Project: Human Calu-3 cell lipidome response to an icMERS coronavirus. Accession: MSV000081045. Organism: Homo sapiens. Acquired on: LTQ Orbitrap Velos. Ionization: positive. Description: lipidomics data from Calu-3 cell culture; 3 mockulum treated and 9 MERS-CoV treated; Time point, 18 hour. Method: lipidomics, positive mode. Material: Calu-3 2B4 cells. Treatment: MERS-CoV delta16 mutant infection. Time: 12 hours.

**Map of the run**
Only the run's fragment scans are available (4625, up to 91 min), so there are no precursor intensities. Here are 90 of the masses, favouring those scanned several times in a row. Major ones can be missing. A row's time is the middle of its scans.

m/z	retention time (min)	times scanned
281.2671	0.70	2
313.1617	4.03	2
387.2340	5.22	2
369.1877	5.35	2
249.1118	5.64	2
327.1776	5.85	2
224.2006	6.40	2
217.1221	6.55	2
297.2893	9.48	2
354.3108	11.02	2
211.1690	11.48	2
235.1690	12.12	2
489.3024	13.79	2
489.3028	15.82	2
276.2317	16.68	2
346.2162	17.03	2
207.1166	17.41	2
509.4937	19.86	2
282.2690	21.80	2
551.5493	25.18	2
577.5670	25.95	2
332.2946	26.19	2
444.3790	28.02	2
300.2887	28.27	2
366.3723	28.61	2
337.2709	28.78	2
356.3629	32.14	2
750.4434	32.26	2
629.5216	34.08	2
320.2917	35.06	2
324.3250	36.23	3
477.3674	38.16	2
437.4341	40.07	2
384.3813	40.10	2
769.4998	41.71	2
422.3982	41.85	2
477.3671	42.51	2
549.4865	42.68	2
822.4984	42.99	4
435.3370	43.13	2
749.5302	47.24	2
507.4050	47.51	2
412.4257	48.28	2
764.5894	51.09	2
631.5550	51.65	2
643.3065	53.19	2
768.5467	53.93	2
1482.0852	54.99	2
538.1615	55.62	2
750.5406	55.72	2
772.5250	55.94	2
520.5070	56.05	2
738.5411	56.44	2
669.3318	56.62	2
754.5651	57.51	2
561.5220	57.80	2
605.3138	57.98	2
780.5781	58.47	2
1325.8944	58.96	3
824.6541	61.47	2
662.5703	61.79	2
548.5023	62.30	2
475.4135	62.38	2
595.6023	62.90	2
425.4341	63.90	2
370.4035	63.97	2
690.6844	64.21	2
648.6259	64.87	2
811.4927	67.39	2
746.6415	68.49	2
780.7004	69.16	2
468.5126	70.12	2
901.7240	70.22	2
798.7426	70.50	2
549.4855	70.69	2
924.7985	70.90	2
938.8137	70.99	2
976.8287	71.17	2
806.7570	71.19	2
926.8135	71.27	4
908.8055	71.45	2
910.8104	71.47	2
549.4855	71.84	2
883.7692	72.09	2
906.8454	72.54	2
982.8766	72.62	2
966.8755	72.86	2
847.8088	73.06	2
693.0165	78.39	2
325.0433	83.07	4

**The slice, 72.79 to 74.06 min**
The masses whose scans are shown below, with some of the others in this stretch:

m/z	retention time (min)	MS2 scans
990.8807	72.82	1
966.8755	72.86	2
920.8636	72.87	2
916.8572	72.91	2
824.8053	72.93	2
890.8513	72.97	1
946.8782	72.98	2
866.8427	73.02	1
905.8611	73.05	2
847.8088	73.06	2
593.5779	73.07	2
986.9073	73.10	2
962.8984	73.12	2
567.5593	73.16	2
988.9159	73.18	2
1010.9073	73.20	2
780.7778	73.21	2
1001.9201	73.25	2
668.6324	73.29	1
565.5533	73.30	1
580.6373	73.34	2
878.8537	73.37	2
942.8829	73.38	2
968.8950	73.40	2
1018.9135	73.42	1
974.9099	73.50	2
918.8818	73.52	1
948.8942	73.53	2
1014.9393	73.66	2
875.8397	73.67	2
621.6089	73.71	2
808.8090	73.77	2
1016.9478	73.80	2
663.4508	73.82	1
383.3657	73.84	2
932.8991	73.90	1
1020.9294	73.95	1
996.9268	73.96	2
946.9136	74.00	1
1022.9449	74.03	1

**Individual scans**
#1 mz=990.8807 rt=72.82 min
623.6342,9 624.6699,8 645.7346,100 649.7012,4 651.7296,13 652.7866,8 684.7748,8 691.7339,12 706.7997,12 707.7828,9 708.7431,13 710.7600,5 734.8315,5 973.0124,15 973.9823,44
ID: Ion formula probably C65H116NO5+. This scan alone may not settle the call.

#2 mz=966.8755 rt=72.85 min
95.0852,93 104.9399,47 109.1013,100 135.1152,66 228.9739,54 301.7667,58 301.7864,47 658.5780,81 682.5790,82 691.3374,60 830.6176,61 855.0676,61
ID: Ion formula probably C63H114NO5+. The selected precursor is its M+2 isotope peak.

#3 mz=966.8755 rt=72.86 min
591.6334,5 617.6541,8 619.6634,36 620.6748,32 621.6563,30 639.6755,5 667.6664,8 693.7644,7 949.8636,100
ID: Ion formula probably C63H114NO5+. The selected precursor is its M+2 isotope peak.

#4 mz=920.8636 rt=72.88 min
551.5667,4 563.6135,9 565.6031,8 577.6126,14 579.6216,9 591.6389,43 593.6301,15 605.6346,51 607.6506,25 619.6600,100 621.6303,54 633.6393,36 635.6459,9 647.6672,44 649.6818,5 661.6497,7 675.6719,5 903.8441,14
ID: Ion formula probably C58H114NO6+. This scan alone may not settle the call.

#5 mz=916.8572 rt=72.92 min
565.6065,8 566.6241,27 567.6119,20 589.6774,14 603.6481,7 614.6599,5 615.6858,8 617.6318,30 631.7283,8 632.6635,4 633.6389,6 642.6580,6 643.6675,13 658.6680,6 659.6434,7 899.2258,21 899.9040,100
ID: Ion formula probably C59H112NO5+. The selected precursor is its M+2 isotope peak.

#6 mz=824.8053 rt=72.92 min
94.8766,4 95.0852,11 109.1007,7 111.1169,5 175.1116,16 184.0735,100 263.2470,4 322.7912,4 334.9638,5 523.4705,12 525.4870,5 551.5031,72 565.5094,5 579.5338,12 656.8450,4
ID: By mass alone: 111.1169 C8H15+, 109.1007 C8H13+, 95.0852 C7H11+.

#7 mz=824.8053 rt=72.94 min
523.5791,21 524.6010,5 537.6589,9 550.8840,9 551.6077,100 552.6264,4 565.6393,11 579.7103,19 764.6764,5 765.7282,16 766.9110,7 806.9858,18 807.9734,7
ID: Ion formula probably C52H106NO5+. This scan alone may not settle the call.

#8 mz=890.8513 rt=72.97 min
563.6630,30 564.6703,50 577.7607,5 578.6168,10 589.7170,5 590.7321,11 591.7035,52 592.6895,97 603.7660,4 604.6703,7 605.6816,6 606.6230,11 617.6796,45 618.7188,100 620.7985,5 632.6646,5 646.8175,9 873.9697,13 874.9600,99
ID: Ion formula probably C57H112NO5+. This scan alone may not settle the call.

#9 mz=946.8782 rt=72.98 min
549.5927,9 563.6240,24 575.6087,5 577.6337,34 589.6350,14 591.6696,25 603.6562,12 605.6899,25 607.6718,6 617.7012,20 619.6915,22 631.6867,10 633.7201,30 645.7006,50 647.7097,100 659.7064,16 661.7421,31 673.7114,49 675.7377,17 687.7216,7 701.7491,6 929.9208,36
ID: Ion formula probably C60H116NO6+.

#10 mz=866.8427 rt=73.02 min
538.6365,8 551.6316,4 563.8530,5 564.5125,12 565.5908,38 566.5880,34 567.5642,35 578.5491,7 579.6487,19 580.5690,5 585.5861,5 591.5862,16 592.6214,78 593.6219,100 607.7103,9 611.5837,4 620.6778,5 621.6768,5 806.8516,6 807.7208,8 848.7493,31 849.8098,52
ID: Ion formula probably C55H110NO5+. The selected precursor is its M+2 isotope peak.

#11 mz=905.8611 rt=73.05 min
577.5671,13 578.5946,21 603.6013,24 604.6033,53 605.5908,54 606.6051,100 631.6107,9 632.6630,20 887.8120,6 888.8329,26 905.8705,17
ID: Ion formula probably C57H113N2O5+. This scan alone may not settle the call.
Assigned peaks: 577.5671 C37H73N2O2+ | 604.6033 C40H78NO2+ | 905.8705 C57H113N2O5+ (precursor)

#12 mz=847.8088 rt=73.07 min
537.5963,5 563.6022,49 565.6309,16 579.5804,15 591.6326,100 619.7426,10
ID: Ion formula probably C55H107O5+. This scan alone may not settle the call.

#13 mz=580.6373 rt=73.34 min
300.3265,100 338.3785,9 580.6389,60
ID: Ion formula probably C39H82NO+. Likely class: Organonitrogen compounds.
Assigned peaks: 300.3265 C19H42NO+ | 338.3785 C23H48N+ | 580.6389 C39H82NO+ (precursor)

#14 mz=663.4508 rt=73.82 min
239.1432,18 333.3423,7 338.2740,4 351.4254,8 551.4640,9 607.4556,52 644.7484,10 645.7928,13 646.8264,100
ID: The ion is C42H64O4P+. This scan alone may not settle the call.

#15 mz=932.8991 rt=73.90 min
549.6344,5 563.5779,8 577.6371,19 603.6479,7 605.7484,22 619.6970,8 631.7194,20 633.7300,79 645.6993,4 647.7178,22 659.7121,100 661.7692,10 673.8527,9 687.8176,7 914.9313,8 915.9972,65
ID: Ion formula probably C60H118NO5+.

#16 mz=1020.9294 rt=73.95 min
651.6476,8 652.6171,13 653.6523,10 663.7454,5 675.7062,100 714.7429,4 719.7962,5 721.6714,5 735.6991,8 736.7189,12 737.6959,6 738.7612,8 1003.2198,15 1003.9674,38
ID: Ion formula probably C67H122NO5+. This scan alone may not settle the call.

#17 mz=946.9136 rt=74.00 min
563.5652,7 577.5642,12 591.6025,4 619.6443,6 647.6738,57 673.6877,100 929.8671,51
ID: Ion formula probably C61H120NO5+. This scan alone may not settle the call.

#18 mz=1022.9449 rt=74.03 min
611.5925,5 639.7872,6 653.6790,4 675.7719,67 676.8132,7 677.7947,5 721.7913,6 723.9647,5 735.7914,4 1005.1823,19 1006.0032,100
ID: Ion formula probably C67H124NO5+.

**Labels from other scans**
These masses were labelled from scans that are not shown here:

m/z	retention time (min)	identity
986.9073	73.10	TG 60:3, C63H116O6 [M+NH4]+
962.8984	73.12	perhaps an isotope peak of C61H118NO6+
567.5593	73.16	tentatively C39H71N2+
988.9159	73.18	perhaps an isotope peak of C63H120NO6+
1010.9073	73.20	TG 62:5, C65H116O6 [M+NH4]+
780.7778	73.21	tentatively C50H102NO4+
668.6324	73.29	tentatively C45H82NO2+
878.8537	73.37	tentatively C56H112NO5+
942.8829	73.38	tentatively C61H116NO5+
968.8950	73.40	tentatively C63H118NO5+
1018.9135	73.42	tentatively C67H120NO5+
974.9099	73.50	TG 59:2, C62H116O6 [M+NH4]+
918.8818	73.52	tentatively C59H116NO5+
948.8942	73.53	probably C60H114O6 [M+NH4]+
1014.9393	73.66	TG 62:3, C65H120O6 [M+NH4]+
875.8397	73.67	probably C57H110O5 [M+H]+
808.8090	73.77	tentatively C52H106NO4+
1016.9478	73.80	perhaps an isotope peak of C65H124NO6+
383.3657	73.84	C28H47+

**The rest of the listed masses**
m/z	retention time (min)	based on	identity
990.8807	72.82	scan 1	tentatively C65H116NO5+
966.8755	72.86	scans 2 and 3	perhaps an isotope peak of C63H114NO5+
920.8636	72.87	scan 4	tentatively C58H114NO6+
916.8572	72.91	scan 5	perhaps an isotope peak of C59H112NO5+
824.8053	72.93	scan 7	tentatively C52H106NO5+
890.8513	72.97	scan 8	tentatively C57H112NO5+
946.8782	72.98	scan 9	tentatively C60H116NO6+
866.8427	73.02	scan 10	perhaps an isotope peak of C55H110NO5+
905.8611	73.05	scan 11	tentatively C57H113N2O5+
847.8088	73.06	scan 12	tentatively C55H107O5+
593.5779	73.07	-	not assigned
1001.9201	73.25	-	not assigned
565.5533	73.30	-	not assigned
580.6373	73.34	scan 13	tentatively C39H82NO+
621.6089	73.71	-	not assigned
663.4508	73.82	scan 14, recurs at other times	probably C42H64O4P+ (perhaps background, or a peak's tail)
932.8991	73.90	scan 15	tentatively C60H118NO5+
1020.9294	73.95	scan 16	tentatively C67H122NO5+
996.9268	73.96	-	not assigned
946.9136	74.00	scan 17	tentatively C61H120NO5+
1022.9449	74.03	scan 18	tentatively C67H124NO5+